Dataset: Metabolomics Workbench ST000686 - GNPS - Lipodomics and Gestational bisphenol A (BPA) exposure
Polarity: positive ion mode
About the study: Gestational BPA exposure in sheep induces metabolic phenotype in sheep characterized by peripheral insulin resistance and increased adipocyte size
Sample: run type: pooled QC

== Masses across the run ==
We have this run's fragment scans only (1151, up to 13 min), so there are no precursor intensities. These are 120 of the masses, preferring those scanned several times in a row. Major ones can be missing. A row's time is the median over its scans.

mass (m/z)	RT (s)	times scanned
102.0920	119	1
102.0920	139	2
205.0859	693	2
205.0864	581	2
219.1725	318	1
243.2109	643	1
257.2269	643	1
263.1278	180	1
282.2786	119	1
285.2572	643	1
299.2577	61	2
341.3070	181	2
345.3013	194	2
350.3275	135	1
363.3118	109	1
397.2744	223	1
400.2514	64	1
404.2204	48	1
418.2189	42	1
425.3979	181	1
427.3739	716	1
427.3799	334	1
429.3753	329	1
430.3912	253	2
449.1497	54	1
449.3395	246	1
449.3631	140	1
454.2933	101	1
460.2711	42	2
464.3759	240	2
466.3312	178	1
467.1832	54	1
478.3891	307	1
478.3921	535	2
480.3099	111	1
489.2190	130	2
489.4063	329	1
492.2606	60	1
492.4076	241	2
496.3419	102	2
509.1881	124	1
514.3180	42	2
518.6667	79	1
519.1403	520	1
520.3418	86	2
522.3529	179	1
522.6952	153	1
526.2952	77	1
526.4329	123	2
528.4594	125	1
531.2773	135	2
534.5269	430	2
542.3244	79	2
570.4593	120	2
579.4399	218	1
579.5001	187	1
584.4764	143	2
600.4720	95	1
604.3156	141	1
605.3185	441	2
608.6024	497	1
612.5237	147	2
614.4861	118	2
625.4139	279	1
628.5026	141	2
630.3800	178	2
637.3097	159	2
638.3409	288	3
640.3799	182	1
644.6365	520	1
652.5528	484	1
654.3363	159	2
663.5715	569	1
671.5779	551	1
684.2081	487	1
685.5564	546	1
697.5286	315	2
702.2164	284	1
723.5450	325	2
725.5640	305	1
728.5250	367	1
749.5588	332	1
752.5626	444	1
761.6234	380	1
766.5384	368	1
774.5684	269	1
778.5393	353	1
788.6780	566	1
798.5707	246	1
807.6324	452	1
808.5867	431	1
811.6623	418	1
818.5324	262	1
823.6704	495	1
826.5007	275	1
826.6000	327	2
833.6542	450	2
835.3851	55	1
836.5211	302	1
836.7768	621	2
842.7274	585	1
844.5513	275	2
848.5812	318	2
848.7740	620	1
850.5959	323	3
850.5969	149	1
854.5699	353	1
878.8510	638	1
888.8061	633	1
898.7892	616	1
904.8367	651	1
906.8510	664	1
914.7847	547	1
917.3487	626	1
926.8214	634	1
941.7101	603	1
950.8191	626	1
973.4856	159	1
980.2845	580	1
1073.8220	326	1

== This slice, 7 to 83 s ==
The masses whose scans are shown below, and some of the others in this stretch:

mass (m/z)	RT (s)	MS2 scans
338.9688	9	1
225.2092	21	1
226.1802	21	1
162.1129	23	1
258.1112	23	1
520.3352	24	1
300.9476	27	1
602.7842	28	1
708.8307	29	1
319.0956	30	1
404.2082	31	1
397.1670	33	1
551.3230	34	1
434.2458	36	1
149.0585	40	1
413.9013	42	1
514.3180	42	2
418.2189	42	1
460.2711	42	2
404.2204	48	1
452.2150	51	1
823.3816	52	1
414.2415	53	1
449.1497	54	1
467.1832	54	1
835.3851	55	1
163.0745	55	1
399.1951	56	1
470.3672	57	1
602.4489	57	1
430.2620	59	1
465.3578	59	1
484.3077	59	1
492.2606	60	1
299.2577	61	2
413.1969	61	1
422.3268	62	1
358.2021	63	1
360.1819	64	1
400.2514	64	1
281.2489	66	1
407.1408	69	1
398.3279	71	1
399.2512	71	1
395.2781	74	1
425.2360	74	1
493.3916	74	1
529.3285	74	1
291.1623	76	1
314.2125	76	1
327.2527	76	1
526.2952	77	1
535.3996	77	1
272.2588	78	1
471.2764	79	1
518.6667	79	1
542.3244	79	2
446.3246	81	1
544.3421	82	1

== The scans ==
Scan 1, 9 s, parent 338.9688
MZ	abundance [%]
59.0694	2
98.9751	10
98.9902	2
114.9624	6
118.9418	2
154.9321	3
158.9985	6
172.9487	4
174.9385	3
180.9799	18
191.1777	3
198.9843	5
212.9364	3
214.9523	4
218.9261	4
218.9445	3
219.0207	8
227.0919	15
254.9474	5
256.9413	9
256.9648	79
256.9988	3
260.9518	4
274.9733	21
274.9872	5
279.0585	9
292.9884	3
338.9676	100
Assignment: Reads as inorganic or metal-containing ion. Confidence 0.80.

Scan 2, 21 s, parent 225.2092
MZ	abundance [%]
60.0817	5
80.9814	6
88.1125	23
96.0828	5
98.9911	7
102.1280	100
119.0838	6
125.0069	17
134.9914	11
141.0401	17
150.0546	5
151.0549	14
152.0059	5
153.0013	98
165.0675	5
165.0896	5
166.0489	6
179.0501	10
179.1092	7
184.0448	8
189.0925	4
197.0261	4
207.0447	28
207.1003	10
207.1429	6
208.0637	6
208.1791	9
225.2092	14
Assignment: Fragments with one fitting formula: 102.1280 C6H16N+, 88.1125 C5H14N+, 60.0817 C3H10N+. Formula: undetermined. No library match.

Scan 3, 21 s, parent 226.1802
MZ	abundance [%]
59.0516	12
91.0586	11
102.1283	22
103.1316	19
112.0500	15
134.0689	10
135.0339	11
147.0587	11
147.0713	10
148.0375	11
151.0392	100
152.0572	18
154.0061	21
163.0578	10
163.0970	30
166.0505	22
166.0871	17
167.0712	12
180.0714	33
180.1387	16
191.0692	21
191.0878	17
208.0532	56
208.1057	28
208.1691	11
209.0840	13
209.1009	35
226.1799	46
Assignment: Precursor loses H2O to 208.1691, C2H6O to 180.1387. Tentative composition C13H24NO2+. A better scan would help confirm this. Some main peaks are unassigned, so the spectrum may be mixed.

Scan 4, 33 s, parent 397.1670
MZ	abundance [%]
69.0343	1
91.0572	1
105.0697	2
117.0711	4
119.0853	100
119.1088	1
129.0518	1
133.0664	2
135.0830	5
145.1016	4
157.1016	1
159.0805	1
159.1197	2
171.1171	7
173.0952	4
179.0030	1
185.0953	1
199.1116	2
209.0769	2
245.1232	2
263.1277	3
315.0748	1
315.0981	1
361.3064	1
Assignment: Fragments with one fitting formula: 171.1171 C13H15+, 119.0853 C9H11+. Formula: undetermined. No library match.

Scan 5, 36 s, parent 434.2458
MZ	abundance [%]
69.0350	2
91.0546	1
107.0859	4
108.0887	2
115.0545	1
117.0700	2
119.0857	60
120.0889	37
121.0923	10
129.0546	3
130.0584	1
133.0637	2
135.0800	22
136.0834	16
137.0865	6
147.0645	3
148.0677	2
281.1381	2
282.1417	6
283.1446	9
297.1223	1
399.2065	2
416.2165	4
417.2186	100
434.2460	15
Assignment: Precursor loses NH3 to 417.2186. Tentative composition C26H32N3O3+. A better scan would help confirm this. Confidence 0.76.

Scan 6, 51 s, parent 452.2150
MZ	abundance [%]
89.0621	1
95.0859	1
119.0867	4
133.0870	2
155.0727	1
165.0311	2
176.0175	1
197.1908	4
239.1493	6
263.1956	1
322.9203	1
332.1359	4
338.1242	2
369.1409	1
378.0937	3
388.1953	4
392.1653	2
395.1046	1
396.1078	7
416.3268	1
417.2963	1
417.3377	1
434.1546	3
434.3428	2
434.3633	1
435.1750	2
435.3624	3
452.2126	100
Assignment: Fragments with one fitting formula: 133.0870 C6H13O3+, 95.0859 C7H11+. Possible markers: 133.0870 (polyethylene glycol unit). Formula: undetermined. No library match.

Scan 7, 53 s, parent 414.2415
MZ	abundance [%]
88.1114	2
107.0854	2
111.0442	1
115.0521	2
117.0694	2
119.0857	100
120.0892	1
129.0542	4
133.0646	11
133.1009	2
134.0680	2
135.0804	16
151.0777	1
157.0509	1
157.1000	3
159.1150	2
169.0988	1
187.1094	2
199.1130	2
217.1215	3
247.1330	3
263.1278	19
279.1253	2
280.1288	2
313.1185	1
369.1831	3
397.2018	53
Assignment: Fragments with one fitting formula: 119.0857 C9H11+. Formula candidates: C23H32N3O4+ 0.14. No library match.

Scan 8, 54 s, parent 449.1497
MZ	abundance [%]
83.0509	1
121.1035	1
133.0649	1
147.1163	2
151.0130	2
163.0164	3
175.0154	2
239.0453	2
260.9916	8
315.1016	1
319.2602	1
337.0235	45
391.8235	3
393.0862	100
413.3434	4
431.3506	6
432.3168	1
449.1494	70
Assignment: Precursor loses C4H8 to 393.0862. Formula candidates: C21H26N2O7P+ 0.15. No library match.

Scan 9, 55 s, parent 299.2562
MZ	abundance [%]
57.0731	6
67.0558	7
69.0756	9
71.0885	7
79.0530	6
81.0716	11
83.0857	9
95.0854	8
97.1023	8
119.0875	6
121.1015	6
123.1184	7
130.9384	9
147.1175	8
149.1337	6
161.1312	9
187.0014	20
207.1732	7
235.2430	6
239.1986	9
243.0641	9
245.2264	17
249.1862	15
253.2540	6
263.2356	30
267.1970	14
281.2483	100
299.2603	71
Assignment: Fragments with one fitting formula: 95.0854 C7H11+, 83.0857 C6H11+. Formula: undetermined. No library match.

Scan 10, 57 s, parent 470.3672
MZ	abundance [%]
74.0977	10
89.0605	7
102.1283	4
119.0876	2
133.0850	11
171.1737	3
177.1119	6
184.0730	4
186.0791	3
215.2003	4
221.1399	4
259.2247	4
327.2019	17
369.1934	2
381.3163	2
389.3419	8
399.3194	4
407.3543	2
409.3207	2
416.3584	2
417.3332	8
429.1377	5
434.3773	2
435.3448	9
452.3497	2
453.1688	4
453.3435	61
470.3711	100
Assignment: C23H52NO8+; most likely C23H48O8 as [M+NH4]+. No structure assigned. Confidence 0.70.
Chance of each structure for C23H48O8 [M+NH4]+: CCCCCCCCCOCCOCCOCCOCCOCCOCCOCCO: 0.38; none of these: 0.62

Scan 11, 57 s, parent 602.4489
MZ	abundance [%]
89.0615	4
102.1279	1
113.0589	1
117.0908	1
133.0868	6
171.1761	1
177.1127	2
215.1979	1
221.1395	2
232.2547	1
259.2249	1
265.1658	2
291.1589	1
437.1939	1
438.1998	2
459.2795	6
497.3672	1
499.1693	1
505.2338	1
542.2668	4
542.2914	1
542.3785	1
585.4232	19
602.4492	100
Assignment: Precursor loses NH3 to 585.4232. Fragment formulas: 585.4232 C29H61O11+, 133.0868 C6H13O3+. [M+NH4]+ of C29H60O11; best candidate, uncertain: CCCCCCCCCOCCOCCOCCOCCOCCOCCOCCOCCOCCOCCO. Confidence 0.54.
Chance of each structure for C29H60O11 [M+NH4]+: CCCCCCCCCOCCOCCOCCOCCOCCOCCOCCOCCOCCOCCO: 0.54; none of these: 0.46

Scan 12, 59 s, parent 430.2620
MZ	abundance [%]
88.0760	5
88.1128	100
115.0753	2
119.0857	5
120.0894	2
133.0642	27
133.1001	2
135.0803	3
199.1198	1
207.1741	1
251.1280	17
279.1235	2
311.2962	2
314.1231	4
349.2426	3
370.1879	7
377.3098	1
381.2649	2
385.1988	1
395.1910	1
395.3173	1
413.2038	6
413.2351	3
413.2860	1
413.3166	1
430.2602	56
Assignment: Fragments with one fitting formula: 119.0857 C9H11+, 88.1128 C5H14N+. Formula candidates: C25H36NO5+ 0.31. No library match.

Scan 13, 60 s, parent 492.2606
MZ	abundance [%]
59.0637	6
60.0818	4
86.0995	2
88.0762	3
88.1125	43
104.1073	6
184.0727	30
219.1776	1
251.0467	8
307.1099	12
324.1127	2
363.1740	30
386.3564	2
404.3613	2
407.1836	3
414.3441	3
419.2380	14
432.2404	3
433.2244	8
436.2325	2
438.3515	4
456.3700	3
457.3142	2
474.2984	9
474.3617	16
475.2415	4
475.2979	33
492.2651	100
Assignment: Fragments with one fitting formula: 104.1073 C5H14NO+, 88.1125 C5H14N+, 88.0762 C4H10NO+, 60.0818 C3H10N+. Formula: undetermined. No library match.

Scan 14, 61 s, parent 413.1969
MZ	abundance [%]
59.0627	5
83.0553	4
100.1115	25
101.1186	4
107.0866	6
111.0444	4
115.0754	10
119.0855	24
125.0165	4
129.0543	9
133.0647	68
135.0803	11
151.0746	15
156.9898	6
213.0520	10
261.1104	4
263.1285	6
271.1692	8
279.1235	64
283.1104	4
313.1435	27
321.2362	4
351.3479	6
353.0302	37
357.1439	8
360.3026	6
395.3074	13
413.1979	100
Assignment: Tentative composition C24H29O6+. A better scan would help confirm this. Confidence 0.74.

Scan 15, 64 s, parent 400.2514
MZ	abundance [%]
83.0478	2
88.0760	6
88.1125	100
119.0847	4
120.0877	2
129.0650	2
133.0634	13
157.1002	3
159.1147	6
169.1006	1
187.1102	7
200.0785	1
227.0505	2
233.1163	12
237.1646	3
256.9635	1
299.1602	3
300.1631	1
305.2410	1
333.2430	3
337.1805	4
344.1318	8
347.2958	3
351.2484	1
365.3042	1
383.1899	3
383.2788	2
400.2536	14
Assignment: Fragments with one fitting formula: 88.1125 C5H14N+, 88.0760 C4H10NO+. Formula: undetermined. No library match.

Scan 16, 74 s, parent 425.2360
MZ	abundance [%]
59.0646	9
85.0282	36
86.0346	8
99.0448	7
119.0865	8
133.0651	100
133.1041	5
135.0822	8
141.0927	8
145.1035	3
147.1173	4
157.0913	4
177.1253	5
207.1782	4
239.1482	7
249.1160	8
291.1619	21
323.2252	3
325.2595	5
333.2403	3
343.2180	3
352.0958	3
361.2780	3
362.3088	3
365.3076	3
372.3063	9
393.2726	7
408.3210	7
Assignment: Fragments with one fitting formula: 119.0865 C9H11+, 99.0448 C5H7O2+, 85.0282 C4H5O2+. Formula: undetermined. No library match.

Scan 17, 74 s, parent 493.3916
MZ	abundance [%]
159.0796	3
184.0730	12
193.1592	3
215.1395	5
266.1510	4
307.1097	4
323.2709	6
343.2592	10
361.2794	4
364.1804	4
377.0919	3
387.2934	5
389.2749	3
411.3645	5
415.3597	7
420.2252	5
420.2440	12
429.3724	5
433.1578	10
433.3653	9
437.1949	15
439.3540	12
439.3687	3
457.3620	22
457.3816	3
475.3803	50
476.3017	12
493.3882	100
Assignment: Precursor loses H2O to 475.3803. Assigned product ions: 475.3803 C30H51O4+, 433.3653 C28H49O3+, 429.3724 C29H49O2+, 415.3597 C28H47O2+. Tentative composition C30H53O5+.

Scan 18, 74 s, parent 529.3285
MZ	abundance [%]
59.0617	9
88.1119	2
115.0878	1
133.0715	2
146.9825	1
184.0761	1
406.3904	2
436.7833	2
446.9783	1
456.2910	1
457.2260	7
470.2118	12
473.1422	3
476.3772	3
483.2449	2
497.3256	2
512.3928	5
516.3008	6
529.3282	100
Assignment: Tentative composition C30H45N2O6+. This ion alone may not settle the call.

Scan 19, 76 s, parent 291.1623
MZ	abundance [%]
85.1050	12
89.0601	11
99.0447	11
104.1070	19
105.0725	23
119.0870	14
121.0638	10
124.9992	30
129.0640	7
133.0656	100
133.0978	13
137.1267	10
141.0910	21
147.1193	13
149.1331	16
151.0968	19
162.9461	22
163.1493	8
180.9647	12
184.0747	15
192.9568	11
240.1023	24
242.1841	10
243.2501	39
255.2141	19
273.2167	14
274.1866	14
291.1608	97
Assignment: Fragments with one fitting formula: 163.1493 C12H19+, 149.1331 C11H17+, 104.1070 C5H14NO+, 99.0447 C5H7O2+, 89.0601 C4H9O2+. Possible markers: 104.1070 (choline). Formula: undetermined. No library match.

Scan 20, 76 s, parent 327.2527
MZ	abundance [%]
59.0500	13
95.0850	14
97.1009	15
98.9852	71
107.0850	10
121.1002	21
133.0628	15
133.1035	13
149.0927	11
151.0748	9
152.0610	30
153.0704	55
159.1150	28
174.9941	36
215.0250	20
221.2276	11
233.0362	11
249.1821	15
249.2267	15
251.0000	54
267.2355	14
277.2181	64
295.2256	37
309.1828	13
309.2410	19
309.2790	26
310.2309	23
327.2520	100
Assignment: Precursor loses H2O to 309.2410, CH4O to 295.2256. Fragments with one fitting formula: 107.0850 C8H11+, 97.1009 C7H13+, 95.0850 C7H11+, 59.0500 C3H7O+. Formula: undetermined. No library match.

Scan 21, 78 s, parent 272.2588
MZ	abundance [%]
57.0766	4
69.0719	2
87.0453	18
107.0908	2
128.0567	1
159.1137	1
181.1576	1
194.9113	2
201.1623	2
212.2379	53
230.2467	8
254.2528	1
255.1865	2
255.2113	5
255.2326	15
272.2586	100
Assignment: Precursor loses NH3 to 255.2326, C2H2O to 230.2467, C2H4O2 to 212.2379. Tentative composition C16H34NO2+. The call may need more than this one scan. Confidence 0.63.

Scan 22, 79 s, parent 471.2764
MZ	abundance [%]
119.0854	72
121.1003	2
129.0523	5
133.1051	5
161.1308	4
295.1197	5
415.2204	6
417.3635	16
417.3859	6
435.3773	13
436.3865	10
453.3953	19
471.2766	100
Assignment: Tentative composition C28H39O6+. This ion alone may not settle the call. Confidence 0.63.

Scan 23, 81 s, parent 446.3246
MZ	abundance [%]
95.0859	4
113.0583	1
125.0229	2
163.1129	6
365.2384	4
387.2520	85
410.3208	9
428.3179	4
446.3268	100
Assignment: Peaks explained: 387.2520 C22H36NaO4+, 163.1129 C11H15O+. Probably CAR 18:2, C25H45NO4, as [M+Na]+. Confidence 0.72.

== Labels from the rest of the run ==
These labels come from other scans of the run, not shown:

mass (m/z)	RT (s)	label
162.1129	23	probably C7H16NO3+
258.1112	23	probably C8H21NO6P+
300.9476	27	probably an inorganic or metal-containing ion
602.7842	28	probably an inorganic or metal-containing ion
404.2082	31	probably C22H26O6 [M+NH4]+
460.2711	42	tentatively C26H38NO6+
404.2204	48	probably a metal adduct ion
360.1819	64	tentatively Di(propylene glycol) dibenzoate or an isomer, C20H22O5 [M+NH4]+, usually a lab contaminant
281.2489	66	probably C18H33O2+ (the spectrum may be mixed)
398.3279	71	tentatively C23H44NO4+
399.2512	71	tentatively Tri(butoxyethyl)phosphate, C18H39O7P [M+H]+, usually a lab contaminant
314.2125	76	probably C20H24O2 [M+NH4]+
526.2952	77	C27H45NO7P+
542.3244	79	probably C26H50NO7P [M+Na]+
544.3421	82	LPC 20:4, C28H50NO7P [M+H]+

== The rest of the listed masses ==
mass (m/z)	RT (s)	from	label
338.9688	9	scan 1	probably an inorganic or metal-containing ion
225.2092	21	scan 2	unlabelled
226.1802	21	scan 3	tentatively C13H24NO2+ (the spectrum may be mixed)
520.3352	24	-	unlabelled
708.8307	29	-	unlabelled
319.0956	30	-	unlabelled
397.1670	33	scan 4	unlabelled
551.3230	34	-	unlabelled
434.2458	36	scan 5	tentatively C26H32N3O3+
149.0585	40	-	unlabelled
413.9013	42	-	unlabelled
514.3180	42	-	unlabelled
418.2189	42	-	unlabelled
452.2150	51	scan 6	unlabelled
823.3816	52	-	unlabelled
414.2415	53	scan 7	unlabelled
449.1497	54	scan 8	unlabelled
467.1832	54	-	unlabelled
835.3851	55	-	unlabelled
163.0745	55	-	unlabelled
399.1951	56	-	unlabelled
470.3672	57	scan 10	probably C23H48O8 [M+NH4]+
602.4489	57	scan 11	tentatively CCCCCCCCCOCCOCCOCCOCCOCCOCCOCCOCCOCCOCCO, C29H60O11 [M+NH4]+, usually a lab contaminant
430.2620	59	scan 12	unlabelled
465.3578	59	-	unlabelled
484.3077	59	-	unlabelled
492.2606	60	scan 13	unlabelled
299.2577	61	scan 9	unlabelled
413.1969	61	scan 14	tentatively C24H29O6+
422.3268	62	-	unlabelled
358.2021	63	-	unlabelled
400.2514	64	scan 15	unlabelled
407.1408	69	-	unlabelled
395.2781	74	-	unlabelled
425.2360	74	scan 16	unlabelled
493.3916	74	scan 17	tentatively C30H53O5+
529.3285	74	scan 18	tentatively C30H45N2O6+
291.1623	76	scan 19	unlabelled
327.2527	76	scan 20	unlabelled
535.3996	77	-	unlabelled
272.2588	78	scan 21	tentatively C16H34NO2+
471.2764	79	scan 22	tentatively C28H39O6+
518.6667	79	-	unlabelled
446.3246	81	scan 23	likely CAR 18:2, C25H45NO4 [M+Na]+